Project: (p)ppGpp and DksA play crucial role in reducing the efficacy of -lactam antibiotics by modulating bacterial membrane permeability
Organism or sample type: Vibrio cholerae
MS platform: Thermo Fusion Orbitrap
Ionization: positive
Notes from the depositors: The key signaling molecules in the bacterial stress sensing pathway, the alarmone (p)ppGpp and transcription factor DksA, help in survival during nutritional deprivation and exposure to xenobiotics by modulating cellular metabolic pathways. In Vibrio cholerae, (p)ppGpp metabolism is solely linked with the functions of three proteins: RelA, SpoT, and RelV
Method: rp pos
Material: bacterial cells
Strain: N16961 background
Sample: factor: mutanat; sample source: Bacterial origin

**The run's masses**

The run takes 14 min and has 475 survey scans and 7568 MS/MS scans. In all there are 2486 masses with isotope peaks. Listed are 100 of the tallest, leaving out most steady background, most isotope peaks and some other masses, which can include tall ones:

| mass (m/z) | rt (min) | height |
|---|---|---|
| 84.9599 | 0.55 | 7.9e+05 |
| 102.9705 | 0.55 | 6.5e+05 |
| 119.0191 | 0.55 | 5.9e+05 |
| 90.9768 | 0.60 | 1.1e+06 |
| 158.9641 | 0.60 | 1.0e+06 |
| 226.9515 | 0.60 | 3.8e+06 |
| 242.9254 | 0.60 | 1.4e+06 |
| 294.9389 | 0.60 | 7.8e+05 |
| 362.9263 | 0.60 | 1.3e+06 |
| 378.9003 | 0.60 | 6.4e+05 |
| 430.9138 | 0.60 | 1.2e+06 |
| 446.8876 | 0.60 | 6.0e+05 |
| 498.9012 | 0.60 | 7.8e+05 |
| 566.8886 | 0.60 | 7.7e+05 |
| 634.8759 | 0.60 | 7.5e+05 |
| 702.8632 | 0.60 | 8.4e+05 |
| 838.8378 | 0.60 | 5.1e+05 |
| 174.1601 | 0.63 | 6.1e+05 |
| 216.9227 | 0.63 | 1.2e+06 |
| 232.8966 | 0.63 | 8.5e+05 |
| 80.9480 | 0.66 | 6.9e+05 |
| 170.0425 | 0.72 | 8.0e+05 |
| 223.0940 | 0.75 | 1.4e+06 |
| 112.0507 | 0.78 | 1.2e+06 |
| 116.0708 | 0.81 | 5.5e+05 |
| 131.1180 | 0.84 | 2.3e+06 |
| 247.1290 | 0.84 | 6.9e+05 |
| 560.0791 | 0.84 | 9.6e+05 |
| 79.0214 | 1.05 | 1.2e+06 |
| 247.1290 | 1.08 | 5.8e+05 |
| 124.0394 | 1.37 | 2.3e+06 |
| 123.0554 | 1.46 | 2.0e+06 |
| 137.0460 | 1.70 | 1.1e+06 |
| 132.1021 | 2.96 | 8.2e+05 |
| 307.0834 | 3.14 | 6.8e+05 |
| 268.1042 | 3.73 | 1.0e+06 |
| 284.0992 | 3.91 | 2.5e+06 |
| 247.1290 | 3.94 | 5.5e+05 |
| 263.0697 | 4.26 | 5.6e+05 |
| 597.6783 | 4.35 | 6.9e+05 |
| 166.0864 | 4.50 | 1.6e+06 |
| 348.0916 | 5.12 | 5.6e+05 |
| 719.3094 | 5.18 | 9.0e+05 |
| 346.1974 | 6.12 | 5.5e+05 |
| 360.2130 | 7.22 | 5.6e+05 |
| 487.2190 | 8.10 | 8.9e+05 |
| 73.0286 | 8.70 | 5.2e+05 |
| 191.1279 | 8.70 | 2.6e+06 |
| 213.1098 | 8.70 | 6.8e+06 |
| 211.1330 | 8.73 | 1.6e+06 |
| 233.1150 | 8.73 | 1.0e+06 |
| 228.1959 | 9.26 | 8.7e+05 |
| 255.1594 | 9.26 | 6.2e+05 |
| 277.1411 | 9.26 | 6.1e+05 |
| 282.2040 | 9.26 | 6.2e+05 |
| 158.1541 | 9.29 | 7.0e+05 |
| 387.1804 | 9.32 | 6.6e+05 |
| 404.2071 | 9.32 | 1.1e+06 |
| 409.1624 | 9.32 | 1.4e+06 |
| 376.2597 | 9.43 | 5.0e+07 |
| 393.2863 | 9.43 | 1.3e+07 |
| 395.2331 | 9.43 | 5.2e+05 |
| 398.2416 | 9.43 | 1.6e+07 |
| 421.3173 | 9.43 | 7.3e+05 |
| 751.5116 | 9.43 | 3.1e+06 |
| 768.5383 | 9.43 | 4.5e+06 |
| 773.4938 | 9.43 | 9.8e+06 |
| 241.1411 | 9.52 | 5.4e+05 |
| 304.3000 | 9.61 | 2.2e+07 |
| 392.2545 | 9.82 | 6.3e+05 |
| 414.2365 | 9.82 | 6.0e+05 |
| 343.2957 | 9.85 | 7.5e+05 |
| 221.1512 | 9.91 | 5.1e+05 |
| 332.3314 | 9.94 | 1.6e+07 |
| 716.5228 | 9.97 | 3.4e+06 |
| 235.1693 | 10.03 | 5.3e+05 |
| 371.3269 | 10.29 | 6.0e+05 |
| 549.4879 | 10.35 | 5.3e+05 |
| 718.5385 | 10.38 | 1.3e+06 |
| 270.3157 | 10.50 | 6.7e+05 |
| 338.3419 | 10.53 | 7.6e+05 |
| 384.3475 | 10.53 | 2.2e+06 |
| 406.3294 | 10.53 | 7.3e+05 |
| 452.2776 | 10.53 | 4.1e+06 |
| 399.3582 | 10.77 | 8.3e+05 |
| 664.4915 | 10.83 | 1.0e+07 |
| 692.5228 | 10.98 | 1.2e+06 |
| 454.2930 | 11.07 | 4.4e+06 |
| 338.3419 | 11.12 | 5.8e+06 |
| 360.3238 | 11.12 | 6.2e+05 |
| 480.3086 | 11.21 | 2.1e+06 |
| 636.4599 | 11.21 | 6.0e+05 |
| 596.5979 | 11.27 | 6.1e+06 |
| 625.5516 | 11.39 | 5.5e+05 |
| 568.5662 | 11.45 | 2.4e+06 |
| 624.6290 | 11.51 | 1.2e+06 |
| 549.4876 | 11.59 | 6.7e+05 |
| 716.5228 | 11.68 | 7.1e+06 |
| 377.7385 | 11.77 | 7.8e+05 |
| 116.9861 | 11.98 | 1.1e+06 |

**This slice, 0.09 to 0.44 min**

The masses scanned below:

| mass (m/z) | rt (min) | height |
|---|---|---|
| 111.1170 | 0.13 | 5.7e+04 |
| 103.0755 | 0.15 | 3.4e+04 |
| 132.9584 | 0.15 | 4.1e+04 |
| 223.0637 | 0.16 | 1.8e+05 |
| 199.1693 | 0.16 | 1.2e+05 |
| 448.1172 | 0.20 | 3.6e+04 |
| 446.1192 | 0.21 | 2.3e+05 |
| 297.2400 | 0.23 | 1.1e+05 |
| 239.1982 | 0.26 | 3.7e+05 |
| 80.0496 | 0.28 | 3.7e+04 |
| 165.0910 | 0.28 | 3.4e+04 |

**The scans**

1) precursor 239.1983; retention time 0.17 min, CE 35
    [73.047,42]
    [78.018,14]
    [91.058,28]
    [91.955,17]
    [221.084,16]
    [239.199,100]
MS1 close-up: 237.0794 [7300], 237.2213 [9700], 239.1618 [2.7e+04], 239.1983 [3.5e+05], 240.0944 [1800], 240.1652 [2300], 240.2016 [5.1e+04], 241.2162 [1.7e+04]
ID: Reads as siloxane background ion. Confidence 0.95.

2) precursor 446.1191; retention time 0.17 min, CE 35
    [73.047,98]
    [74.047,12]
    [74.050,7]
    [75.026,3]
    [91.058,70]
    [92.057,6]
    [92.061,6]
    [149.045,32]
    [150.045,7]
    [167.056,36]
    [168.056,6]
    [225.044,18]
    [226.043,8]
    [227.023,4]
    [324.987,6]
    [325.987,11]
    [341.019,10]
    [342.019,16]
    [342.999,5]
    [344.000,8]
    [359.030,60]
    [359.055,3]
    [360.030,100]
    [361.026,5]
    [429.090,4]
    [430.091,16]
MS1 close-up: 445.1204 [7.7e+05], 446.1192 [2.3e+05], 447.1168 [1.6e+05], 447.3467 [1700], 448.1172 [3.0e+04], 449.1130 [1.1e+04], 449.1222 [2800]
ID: Reads as siloxane background ion. Confidence 0.95.

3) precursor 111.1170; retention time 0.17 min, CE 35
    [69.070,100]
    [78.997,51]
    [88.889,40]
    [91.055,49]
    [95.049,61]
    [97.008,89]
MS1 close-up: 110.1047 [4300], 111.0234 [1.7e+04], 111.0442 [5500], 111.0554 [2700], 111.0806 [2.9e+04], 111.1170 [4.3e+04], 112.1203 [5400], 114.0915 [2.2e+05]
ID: The ion is C8H15+. Some main peaks are unassigned, so the spectrum may be mixed. The spectrum may be mixed.

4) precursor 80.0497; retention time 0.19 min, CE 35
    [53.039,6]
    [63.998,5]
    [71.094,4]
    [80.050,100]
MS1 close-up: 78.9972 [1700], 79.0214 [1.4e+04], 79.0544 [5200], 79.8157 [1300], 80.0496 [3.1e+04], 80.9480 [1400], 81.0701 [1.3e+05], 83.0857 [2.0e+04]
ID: Tentative composition C5H6N+.

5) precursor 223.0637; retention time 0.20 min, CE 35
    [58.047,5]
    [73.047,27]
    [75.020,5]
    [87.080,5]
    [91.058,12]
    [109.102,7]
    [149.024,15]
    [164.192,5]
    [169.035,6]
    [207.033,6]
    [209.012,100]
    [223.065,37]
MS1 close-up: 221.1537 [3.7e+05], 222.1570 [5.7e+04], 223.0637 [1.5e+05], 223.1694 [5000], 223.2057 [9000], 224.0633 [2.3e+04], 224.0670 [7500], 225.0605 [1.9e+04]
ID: Reads as metal adduct ion. Confidence 0.55.

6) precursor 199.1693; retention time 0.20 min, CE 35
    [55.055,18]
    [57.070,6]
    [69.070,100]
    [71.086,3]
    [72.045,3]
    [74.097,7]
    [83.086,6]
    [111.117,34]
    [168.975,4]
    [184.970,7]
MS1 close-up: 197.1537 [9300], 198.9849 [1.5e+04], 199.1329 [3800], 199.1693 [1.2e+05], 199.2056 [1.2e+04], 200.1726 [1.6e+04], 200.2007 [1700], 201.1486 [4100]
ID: C12H23O2+; most likely C12H22O2 as [M+H]+. No structure assigned. Confidence 0.87.
Peak assignments: 55.055 = C4H7+ | 57.070 = C4H9+ | 69.070 = C5H9+ | 83.086 = C6H11+ | 111.117 = C8H15+

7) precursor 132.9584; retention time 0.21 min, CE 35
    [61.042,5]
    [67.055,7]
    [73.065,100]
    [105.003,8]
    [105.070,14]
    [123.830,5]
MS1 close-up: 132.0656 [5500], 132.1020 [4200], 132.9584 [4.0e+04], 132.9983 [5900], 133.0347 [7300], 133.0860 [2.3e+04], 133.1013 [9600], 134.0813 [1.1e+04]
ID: No annotation. The spectrum may be mixed.

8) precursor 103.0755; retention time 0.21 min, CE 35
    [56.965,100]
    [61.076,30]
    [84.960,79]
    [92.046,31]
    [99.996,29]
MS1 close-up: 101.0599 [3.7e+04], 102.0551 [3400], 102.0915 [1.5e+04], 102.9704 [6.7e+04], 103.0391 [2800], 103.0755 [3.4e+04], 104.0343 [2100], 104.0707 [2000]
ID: The ion is C5H11O2+. A better scan would help confirm this. Some main peaks are unassigned, so the spectrum may be mixed. The spectrum may be mixed.

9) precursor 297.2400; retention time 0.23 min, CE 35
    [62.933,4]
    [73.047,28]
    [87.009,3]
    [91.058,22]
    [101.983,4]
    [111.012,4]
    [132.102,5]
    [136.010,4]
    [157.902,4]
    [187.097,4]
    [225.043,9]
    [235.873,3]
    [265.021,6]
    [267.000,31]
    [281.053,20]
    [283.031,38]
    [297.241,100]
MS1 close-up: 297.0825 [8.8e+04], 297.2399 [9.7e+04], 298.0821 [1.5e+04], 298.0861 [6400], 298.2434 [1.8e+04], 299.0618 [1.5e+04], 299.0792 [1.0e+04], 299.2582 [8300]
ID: The ion is C16H34NaO3+. This ion alone may not settle the call. Some main peaks are unassigned, so the spectrum may be mixed.

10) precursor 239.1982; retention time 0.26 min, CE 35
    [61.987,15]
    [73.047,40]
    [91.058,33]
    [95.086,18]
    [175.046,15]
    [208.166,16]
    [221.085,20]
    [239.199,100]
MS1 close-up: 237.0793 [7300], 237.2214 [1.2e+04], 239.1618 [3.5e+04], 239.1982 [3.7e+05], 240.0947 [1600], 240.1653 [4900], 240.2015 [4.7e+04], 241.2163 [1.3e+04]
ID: Reads as siloxane background ion. Confidence 0.95.

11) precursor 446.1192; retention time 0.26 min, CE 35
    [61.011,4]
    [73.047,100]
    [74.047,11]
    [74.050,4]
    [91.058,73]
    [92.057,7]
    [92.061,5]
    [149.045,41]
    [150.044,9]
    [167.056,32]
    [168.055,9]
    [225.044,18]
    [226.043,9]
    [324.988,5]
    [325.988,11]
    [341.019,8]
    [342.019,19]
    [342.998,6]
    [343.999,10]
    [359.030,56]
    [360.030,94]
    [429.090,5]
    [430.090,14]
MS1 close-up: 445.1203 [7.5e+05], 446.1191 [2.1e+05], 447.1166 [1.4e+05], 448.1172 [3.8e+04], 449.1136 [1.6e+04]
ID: Reads as siloxane background ion. Confidence 0.95.

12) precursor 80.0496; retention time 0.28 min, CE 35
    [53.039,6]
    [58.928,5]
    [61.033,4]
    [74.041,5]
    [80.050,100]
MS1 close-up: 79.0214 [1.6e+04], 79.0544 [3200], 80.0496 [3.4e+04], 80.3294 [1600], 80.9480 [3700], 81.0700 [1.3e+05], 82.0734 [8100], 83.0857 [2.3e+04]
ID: Tentative composition C5H6N+.

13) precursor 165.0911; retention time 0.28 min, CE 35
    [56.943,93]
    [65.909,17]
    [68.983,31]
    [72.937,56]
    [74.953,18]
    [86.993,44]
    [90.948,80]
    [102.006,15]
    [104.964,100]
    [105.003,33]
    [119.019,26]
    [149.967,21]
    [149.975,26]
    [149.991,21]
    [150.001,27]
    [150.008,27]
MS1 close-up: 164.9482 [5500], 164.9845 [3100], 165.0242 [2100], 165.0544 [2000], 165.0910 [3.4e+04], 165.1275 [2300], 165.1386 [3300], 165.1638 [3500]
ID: Tentative composition C10H13O2+. Some main peaks are unassigned, so the spectrum may be mixed.

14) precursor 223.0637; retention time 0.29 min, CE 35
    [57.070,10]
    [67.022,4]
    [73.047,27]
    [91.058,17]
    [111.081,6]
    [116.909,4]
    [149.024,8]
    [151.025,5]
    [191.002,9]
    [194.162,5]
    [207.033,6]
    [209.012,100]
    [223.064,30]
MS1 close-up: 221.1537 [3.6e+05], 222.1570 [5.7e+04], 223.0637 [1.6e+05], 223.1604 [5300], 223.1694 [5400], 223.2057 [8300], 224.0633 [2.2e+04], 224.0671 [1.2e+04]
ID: Reads as metal adduct ion. Confidence 0.55.

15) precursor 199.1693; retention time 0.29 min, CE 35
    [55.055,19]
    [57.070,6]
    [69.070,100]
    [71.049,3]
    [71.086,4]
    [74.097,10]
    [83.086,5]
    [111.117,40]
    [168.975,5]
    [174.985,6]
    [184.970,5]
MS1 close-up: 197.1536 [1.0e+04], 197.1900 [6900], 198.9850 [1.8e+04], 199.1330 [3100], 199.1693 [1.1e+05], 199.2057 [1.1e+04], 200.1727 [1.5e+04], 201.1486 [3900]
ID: C12H23O2+; most likely C12H22O2 as [M+H]+. No structure assigned. Confidence 0.87.
Peak assignments: 55.055 = C4H7+ | 57.070 = C4H9+ | 69.070 = C5H9+ | 83.086 = C6H11+ | 111.117 = C8H15+

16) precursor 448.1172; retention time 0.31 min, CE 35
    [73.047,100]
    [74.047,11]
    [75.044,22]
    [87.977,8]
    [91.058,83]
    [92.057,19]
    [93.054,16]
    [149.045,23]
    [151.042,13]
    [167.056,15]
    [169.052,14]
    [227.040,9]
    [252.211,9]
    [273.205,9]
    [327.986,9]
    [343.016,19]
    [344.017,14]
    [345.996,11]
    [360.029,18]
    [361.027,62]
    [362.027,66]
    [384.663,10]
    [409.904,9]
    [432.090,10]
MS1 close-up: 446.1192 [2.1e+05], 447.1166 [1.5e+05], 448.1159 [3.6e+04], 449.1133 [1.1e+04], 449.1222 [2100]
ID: Reads as metal adduct ion. Confidence 0.89.

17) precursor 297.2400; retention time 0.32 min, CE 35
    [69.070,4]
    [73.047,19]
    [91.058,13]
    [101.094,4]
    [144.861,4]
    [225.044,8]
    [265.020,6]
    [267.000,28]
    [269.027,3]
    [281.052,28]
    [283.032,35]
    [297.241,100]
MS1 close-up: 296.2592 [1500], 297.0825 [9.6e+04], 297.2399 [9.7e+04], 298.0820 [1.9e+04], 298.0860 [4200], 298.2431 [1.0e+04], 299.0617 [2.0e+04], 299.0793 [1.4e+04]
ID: The ion is C16H34NaO3+. This ion alone may not settle the call. Some main peaks are unassigned, so the spectrum may be mixed. The spectrum may be mixed.

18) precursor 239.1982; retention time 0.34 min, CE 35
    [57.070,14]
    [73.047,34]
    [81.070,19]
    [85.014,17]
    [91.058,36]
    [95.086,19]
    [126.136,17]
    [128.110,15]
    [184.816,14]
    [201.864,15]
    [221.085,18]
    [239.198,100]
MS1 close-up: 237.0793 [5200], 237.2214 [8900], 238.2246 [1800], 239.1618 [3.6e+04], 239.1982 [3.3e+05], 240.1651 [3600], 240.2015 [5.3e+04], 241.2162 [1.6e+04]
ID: Reads as siloxane background ion. Confidence 0.95.

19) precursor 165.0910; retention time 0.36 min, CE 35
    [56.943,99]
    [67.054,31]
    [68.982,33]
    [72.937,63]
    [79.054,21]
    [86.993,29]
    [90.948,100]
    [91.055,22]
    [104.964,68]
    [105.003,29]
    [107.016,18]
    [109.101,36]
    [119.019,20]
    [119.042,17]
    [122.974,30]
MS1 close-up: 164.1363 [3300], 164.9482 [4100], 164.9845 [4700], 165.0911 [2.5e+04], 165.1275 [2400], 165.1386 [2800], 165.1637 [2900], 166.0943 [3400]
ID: Tentative composition C10H13O2+. Some main peaks are unassigned, so the spectrum may be mixed.

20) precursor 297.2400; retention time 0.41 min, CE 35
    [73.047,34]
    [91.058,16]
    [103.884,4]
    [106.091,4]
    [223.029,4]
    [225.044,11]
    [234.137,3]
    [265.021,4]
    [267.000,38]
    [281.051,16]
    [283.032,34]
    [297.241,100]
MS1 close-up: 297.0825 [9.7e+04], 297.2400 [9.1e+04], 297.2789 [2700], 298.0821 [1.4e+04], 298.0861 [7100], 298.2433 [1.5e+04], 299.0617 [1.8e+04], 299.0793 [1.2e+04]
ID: The ion is C16H34NaO3+. This ion alone may not settle the call. Some main peaks are unassigned, so the spectrum may be mixed. The spectrum may be mixed.

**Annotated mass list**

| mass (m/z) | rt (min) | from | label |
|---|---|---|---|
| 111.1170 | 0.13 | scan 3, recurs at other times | probably C8H15+ (the spectrum may be mixed) (perhaps background, or a peak's tail) |
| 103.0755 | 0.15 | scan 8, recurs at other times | probably C5H11O2+ (the spectrum may be mixed) (perhaps background, or a peak's tail) |
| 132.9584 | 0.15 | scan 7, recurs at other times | unlabelled (perhaps background, or a peak's tail) |
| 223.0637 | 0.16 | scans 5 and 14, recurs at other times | probably a metal adduct ion (perhaps background, or a peak's tail) |
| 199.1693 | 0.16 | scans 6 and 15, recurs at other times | probably C12H22O2 [M+H]+ (perhaps background, or a peak's tail) |
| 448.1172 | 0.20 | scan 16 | probably a metal adduct ion |
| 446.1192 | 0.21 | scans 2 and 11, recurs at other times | probably a siloxane background ion (perhaps background, or a peak's tail) |
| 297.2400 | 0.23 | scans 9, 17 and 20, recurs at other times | probably C16H34NaO3+ (the spectrum may be mixed) (perhaps background, or a peak's tail) |
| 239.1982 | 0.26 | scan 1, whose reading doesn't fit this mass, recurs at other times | unlabelled (perhaps background, or a peak's tail) |
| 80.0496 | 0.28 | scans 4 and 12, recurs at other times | tentatively C5H6N+ (perhaps background, or a peak's tail) |
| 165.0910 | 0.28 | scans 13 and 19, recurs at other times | tentatively C10H13O2+ (the spectrum may be mixed) (perhaps background, or a peak's tail) |